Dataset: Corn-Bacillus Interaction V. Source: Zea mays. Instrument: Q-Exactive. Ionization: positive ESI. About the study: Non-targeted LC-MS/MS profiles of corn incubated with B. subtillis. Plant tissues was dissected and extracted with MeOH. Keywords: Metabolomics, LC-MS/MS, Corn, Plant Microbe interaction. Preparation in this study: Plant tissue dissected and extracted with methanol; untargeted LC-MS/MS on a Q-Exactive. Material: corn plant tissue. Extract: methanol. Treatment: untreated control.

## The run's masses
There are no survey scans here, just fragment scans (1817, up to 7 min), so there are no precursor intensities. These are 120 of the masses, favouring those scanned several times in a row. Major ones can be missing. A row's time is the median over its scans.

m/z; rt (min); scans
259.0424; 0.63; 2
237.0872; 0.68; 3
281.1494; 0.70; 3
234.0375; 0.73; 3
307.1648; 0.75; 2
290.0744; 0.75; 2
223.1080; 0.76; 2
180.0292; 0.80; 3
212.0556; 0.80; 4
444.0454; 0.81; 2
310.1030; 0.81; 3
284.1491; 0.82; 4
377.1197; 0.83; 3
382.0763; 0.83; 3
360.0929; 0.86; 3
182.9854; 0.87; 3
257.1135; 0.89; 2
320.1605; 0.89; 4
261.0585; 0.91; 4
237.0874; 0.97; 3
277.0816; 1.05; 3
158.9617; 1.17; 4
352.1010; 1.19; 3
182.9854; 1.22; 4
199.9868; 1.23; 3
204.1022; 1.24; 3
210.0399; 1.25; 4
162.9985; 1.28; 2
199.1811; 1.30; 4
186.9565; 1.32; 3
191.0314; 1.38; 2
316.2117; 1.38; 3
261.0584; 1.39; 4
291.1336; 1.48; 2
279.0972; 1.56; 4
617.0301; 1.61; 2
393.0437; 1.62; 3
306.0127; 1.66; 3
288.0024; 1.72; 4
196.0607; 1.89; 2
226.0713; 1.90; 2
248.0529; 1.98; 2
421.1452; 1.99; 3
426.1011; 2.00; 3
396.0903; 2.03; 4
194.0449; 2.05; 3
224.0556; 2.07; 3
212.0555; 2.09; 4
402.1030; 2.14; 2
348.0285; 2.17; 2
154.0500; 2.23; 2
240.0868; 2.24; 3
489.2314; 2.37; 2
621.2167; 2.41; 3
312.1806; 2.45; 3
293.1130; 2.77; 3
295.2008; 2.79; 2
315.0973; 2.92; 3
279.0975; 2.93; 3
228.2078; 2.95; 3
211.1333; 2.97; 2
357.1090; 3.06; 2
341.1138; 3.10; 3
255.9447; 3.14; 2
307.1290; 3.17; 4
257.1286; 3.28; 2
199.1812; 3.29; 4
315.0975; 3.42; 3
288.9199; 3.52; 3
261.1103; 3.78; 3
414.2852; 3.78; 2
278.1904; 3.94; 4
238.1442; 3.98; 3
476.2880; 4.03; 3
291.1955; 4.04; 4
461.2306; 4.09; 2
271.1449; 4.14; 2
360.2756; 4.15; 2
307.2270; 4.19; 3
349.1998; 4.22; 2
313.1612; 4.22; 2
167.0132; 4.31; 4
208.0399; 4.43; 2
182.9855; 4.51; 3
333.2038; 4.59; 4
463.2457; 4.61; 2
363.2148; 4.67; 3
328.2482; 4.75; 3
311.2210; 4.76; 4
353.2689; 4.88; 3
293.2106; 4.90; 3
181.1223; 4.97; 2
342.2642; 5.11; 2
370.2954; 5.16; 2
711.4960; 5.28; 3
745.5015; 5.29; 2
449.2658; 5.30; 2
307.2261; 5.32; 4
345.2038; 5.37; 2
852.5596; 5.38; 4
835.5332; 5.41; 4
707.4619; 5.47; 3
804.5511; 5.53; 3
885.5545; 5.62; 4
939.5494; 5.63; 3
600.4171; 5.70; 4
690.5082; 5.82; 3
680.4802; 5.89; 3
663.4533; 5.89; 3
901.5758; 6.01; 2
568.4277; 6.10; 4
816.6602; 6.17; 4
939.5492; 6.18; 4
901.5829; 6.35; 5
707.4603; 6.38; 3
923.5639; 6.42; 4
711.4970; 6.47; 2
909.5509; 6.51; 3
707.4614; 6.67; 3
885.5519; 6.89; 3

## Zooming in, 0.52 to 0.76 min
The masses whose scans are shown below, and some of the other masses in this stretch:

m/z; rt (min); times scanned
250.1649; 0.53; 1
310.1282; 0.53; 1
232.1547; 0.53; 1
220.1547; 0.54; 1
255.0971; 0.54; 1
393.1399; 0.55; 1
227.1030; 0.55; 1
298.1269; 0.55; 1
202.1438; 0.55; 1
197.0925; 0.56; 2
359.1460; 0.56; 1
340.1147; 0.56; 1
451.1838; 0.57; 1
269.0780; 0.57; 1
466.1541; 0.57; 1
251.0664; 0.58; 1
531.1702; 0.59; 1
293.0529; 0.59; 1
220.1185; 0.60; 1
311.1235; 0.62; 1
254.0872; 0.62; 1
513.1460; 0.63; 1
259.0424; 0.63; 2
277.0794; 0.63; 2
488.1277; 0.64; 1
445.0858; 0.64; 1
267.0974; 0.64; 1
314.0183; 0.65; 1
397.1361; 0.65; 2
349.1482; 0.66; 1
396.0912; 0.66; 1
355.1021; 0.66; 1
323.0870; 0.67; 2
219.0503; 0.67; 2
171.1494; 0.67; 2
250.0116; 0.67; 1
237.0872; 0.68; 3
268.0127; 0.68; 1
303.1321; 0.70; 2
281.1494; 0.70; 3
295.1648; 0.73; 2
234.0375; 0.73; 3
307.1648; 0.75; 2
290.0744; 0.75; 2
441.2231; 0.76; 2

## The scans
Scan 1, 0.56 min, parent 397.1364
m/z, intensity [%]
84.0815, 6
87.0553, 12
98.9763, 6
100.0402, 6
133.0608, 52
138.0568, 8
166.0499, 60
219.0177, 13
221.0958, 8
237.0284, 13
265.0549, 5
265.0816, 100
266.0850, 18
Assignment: Small ions: 100.0402 C4H6NO2+, 87.0553 C3H7N2O+, 84.0815 C5H10N+. Tentative formulas, best first: C16H21N4O8+, score 0.20; C17H25N4O3S2+, score 0.09.

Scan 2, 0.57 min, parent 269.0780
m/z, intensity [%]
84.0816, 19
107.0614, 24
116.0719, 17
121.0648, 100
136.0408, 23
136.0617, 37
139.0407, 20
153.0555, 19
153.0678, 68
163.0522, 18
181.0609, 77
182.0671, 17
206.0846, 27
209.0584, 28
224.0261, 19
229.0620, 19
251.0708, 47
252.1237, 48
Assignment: Small ions: 153.0555 C8H9O3+, 84.0816 C5H10N+. Commonly read as 84.0816 (lysine or pipecolate immonium), though other structures fit.

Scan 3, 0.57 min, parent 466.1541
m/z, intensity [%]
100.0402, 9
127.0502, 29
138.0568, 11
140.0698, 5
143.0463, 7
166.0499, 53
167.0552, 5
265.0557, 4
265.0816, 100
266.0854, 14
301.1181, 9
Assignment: Small ions: 127.0502 C5H7N2O2+, 100.0402 C4H6NO2+.

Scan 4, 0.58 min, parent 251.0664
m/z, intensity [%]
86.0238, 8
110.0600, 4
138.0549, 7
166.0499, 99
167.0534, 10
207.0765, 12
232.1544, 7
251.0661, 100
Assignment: Formula C11H10N2O5 ([M+H]+), rings plus double bonds: 8. No structure assigned.
Peaks:
  86.0238: C3H4NO2+
  110.0600: C6H8NO+
  138.0549: C7H8NO2+
  166.0499: C8H8NO3+
  207.0765: C10H11N2O3+
  251.0661: C11H11N2O5+ precursor

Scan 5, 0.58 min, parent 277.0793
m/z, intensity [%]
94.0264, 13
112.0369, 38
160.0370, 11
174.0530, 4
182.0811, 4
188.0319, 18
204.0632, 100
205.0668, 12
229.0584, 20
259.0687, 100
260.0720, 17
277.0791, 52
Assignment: Best ion formula, uncertain: C11H14N2NaO5+. This ion alone may not settle the call. Estimated probability 0.77.
Peaks:
  94.0264: C3H5NNaO+
  112.0369: C3H7NNaO2+
  160.0370: C7H7NNaO2+
  174.0530: C8H9NNaO2+
  182.0811: C9H12NO3+
  188.0319: C8H7NNaO3+
  204.0632: C9H11NNaO3+
  229.0584: C10H10N2NaO3+
  259.0687: C11H12N2NaO4+
  277.0791: C11H14N2NaO5+ precursor

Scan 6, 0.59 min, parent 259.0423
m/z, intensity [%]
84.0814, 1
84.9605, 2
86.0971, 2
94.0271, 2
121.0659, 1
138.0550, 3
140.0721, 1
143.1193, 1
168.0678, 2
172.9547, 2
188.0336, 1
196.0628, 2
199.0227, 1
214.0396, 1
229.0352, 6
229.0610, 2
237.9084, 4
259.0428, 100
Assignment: No confident match or formula.

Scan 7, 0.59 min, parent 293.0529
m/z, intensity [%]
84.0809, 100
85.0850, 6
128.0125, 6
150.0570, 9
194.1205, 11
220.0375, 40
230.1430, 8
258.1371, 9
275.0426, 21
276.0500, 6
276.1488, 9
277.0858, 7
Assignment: Best ion formula, uncertain: C11H14KN2O5+. This ion alone may not settle the call. Estimated probability 0.55.
Peaks:
  84.0809: C5H10N+
  220.0375: C9H11KNO3+
  275.0426: C11H12KN2O4+

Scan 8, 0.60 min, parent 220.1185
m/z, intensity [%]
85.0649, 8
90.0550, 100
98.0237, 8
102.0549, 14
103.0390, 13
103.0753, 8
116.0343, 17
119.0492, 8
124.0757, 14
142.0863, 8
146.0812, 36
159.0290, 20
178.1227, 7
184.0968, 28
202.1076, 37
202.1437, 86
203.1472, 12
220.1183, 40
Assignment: Likely pantothenic acid, CC(C)(CO)C(O)C(=O)NCCC(=O)O (C9H17NO5, [M+H]+). Estimated probability 0.82.
Chance of each structure for C9H17NO5 [M+H]+:
  pantothenic acid, CC(C)(CO)C(O)C(=O)NCCC(=O)O, p=82%
  something else, p=18%
Peaks:
  85.0649: C5H9O+
  90.0550: C3H8NO2+
  98.0237: C4H4NO2+
  102.0549: C4H8NO2+
  103.0390: C4H7O3+
  103.0753: C5H11O2+ from *C(O)C(C)(C)CO
  116.0343: C4H6NO3+ from *C(=O)NCCC(=O)O
  119.0492: C8H7O+
  124.0757: C7H10NO+
  142.0863: C7H12NO2+
  146.0812: C6H12NO3+ from *NC(=O)C(O)C(C)(C)CO
  184.0968: C9H14NO3+
  202.1076: C9H16NO4+
  220.1183: C9H18NO5+ precursor

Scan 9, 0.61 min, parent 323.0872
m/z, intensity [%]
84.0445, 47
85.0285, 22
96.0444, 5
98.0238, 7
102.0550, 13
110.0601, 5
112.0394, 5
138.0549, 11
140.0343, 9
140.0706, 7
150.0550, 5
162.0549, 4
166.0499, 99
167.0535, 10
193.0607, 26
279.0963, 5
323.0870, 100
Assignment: Tentative formulas, best first: C14H15N2O7+, score 0.66. The first would be C14H14N2O7 as [M+H]+. Under C14H15N2O7+: fragments: 279.0963 C13H15N2O5+, 193.0607 C9H9N2O3+, 166.0499 C8H8NO3+, 162.0549 C9H8NO2+, 150.0550 C8H8NO2+, 140.0706 C7H10NO2+, 140.0343 C6H6NO3+, 138.0549 C7H8NO2+, 112.0394 C5H6NO2+, 110.0601 C6H8NO+, 102.0550 C4H8NO2+, 98.0238 C4H4NO2+, 96.0444 C5H6NO+, 85.0285 C4H5O2+, 84.0445 C4H6NO+.

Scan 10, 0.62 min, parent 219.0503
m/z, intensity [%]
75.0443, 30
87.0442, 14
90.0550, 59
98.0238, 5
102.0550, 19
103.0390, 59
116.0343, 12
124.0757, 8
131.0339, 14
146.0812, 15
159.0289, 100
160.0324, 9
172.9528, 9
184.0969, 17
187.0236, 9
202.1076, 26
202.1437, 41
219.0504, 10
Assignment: Ion C8H11O7+, likely [M+H]+ of C8H10O7; structure open. A better scan would help confirm this. Estimated probability 0.72.
Peaks:
  75.0443: C3H7O2+
  87.0442: C4H7O2+
  103.0390: C4H7O3+
  131.0339: C5H7O4+
  159.0289: C6H7O5+
  187.0236: C7H7O6+
  219.0504: C8H11O7+ precursor

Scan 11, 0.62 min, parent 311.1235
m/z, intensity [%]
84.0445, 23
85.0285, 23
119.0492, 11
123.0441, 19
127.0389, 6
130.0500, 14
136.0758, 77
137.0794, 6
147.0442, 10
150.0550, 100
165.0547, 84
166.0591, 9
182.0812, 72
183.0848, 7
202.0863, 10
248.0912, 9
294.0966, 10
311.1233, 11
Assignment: Likely Glutamyltyrosine, NC(CCC(=O)NC(Cc1ccc(O)cc1)C(=O)O)C(=O)O (C14H18N2O6, [M+H]+). Estimated probability 0.85. Class: Carboxylic acids and derivatives.
Chance of each structure for C14H18N2O6 [M+H]+:
  Glutamyltyrosine, NC(CCC(=O)NC(Cc1ccc(O)cc1)C(=O)O)C(=O)O, p=85%
  something else, p=15%
Peaks:
  84.0445: C4H6NO+
  85.0285: C4H5O2+
  119.0492: C8H7O+
  123.0441: C7H7O2+
  127.0389: C6H7O3+
  130.0500: C5H8NO3+ from *C(=O)CCC(N)C(=O)O
  136.0758: C8H10NO+ tyrosine immonium
  147.0442: C9H7O2+
  150.0550: C8H8NO2+
  165.0547: C9H9O3+ from *C(Cc1ccc(O)cc1)C(=O)O
  182.0812: C9H12NO3+ from *NC(Cc1ccc(O)cc1)C(=O)O
  202.0863: C12H12NO2+
  248.0912: C13H14NO4+
  294.0966: C14H16NO6+
  311.1233: C14H19N2O6+ precursor

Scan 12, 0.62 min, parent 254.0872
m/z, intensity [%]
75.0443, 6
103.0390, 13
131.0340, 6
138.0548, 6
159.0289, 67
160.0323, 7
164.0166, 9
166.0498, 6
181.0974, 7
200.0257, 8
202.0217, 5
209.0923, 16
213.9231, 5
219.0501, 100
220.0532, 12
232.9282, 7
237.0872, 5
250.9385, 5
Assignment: Ion C8H16NO8+, likely [M+NH4]+ of C8H12O8; structure open. A better scan would help confirm this. Estimated probability 0.90.
Peaks:
  75.0443: C3H7O2+
  103.0390: C4H7O3+
  131.0340: C5H7O4+
  159.0289: C6H7O5+
  219.0501: C8H11O7+

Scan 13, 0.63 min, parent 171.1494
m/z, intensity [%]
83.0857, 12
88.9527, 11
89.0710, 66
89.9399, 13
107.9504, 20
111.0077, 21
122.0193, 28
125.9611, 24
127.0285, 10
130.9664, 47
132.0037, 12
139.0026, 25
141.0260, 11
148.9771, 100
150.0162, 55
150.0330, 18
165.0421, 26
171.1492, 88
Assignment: Best ion formula, uncertain: C9H19N2O+. This spectrum alone may not be enough to confirm it. Some main peaks are unassigned, so the spectrum may be mixed.

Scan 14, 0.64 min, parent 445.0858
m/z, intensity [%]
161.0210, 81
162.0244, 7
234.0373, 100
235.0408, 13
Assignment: Best ion formula, uncertain: C18H18N2NaO10+. Estimated probability 0.89.
Peaks:
  161.0210: C7H6NaO3+
  234.0373: C9H9NNaO5+

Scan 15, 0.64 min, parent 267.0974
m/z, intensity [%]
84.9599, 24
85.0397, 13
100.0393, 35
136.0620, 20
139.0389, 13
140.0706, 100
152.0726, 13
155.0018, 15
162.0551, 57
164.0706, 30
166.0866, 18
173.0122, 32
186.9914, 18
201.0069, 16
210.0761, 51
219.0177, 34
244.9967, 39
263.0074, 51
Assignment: Best ion formula, uncertain: C12H15N2O5+. Estimated probability 0.83.
Peaks:
  85.0397: C3H5N2O+
  100.0393: C4H6NO2+
  139.0389: C7H7O3+
  140.0706: C7H10NO2+
  162.0551: C9H8NO2+
  164.0706: C9H10NO2+
  166.0866: C9H12NO2+
  210.0761: C10H12NO4+

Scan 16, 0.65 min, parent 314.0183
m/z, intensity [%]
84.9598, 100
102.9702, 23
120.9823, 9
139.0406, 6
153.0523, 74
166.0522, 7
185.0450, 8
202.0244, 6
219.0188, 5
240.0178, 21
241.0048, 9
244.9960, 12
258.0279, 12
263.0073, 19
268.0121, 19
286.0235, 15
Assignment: Mass differences fit CO to 286.0235, CH2O2 to 268.0121, C2H2O3 to 240.0178.

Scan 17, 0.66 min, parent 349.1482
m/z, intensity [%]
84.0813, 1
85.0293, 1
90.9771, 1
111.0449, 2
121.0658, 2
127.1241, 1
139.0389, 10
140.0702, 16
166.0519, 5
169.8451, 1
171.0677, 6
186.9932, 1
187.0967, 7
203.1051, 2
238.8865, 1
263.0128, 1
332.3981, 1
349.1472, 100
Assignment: Best ion formula, uncertain: C13H26NaO9+. A better scan would help confirm this.

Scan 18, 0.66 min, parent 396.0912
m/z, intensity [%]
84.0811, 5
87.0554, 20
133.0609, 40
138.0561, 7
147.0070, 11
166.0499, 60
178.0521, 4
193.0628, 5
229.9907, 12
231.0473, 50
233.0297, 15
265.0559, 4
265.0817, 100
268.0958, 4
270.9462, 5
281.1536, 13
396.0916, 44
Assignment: Small ions: 87.0554 C3H7N2O+. Tentative formulas, best first: C18H17ClF2N3O3+, score 0.27; C11H19N5O9P+, score 0.09.

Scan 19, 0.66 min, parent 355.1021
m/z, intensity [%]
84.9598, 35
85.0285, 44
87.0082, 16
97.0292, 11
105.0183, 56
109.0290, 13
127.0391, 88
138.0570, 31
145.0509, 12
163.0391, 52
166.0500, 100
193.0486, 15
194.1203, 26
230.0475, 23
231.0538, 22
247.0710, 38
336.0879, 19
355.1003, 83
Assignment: Best ion formula, uncertain: C16H19O9+.

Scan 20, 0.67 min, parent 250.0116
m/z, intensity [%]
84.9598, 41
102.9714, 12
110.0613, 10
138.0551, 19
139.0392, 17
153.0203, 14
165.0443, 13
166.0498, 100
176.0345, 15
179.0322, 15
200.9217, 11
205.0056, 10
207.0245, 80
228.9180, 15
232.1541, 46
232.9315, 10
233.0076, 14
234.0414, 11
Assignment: Best ion formula, uncertain: C9H9KNO5+. This ion alone may not settle the call. Some main peaks are unassigned, so the spectrum may be mixed.

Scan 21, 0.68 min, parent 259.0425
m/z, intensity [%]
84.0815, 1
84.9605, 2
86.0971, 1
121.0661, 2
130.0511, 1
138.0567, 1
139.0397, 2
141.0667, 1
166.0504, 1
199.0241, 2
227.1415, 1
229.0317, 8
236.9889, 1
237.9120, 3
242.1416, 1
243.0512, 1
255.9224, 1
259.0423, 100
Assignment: Appears at about the same time as scan 12, and together they fit one molecule, C8H12O8, as [M+NH4]+ there and [M+Na]+ here. From this scan alone: Mass differences fit CH2O to 229.0317.

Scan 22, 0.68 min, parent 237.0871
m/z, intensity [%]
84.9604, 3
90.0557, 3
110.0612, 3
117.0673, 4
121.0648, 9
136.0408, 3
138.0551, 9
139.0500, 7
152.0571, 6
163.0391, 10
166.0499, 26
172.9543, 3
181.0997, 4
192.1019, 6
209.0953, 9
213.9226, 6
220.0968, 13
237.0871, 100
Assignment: Best ion formula, uncertain: C11H13N2O4+. A better scan would help confirm this. Estimated probability 0.81.
Peaks:
  90.0557: C3H8NO2+
  121.0648: C8H9O+
  138.0551: C7H8NO2+
  139.0500: C6H7N2O2+
  163.0391: C9H7O3+
  166.0499: C8H8NO3+
  237.0871: C11H13N2O4+ precursor

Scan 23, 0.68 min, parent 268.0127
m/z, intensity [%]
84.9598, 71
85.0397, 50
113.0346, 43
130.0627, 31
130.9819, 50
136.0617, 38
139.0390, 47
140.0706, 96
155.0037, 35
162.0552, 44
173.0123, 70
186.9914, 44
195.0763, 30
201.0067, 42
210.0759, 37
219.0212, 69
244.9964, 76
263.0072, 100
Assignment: Likely calcium adduct ion: CaC10H9N2O3Na+. Estimated probability 0.62.

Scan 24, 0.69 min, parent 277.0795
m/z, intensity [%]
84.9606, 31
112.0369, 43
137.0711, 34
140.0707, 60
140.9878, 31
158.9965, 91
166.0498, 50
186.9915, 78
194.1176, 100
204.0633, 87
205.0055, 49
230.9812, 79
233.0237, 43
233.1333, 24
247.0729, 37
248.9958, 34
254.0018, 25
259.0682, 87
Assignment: Mass differences fit H2O to 259.0682. Small ions: 140.0707 C7H10NO2+, 137.0711 C7H9N2O+.

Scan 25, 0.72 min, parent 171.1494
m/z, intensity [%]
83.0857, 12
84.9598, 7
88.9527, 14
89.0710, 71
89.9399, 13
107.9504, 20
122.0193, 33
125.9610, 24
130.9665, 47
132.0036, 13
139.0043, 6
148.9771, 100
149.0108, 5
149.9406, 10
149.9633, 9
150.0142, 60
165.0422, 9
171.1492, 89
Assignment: Best ion formula, uncertain: C9H19N2O+. This spectrum alone may not be enough to confirm it. Some main peaks are unassigned, so the spectrum may be mixed.

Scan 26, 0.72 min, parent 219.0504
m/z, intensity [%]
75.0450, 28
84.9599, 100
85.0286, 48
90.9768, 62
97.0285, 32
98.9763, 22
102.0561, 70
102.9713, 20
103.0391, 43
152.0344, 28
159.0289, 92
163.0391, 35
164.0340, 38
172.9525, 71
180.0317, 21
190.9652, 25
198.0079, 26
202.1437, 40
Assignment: Best ion formula, uncertain: C8H11O7+. A better scan would help confirm this. Some main peaks are unassigned, so the spectrum may be mixed.

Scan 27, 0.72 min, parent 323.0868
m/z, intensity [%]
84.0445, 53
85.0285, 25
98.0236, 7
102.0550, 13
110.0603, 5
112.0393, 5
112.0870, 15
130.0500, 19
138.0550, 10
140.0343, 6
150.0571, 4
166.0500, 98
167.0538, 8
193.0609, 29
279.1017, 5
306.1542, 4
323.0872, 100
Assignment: Small ions: 140.0343 C6H6NO3+, 130.0500 C5H8NO3+, 110.0603 C6H8NO+, 102.0550 C4H8NO2+, 98.0236 C4H4NO2+, 85.0285 C4H5O2+, 84.0445 C4H6NO+. Commonly read as 84.0445 (glutamate or glutamine fragment), though other structures fit.

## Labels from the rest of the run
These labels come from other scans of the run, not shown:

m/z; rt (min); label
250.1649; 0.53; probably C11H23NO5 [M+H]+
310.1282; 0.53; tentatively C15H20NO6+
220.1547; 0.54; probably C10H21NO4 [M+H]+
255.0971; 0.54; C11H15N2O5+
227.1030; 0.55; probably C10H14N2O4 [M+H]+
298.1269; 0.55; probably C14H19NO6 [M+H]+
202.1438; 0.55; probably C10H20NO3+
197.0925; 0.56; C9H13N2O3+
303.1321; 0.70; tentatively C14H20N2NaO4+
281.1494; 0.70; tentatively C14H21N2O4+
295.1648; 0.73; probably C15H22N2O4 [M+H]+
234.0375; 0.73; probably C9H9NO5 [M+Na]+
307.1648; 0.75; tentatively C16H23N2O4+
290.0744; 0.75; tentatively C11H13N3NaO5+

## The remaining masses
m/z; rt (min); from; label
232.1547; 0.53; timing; probably [M+H-H2O]+ of the molecule that gives 250.1649 (C11H23NO5)
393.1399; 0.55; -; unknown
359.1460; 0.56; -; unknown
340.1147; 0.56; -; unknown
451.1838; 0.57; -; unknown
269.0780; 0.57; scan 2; unknown
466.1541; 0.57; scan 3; unknown
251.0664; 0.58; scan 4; probably C11H10N2O5 [M+H]+
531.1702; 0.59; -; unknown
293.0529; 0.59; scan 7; tentatively C11H14KN2O5+
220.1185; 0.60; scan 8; likely pantothenic acid, C9H17NO5 [M+H]+
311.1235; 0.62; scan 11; likely Glutamyltyrosine, C14H18N2O6 [M+H]+
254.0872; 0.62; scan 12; probably C8H12O8 [M+NH4]+
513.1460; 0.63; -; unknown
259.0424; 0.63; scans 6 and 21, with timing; probably [M+Na]+ of the molecule that gives 254.0872 (C8H12O8)
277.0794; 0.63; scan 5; tentatively C11H14N2NaO5+
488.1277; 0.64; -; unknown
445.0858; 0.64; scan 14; tentatively C18H18N2NaO10+
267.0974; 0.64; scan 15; tentatively C12H15N2O5+
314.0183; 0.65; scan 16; unknown
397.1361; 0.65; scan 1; unknown
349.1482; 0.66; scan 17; tentatively C13H26NaO9+
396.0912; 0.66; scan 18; unknown
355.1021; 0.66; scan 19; tentatively C16H19O9+
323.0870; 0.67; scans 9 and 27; unknown
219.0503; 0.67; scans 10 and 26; probably C8H10O7 [M+H]+
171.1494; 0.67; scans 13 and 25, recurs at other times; tentatively C9H19N2O+ (the spectrum may be mixed) (perhaps background, or a peak's tail)
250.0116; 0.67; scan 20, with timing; probably [M+K]+ of the molecule that gives 234.0375 (C9H9NO5)
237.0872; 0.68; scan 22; tentatively C11H13N2O4+
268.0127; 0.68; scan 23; probably a calcium adduct ion
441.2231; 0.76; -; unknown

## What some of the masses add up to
- At 0.53 min, 2 masses probably come from one molecule, C11H23NO5: 250.1649 [M+H]+ and 232.1547 [M+H-H2O]+.
- At 0.62 min, 2 masses probably come from one molecule, C8H12O8: 254.0872 [M+NH4]+ and 259.0424 [M+Na]+.
- At 0.73 min, 2 masses probably come from one molecule, C9H9NO5: 234.0375 [M+Na]+ and 250.0116 [M+K]+.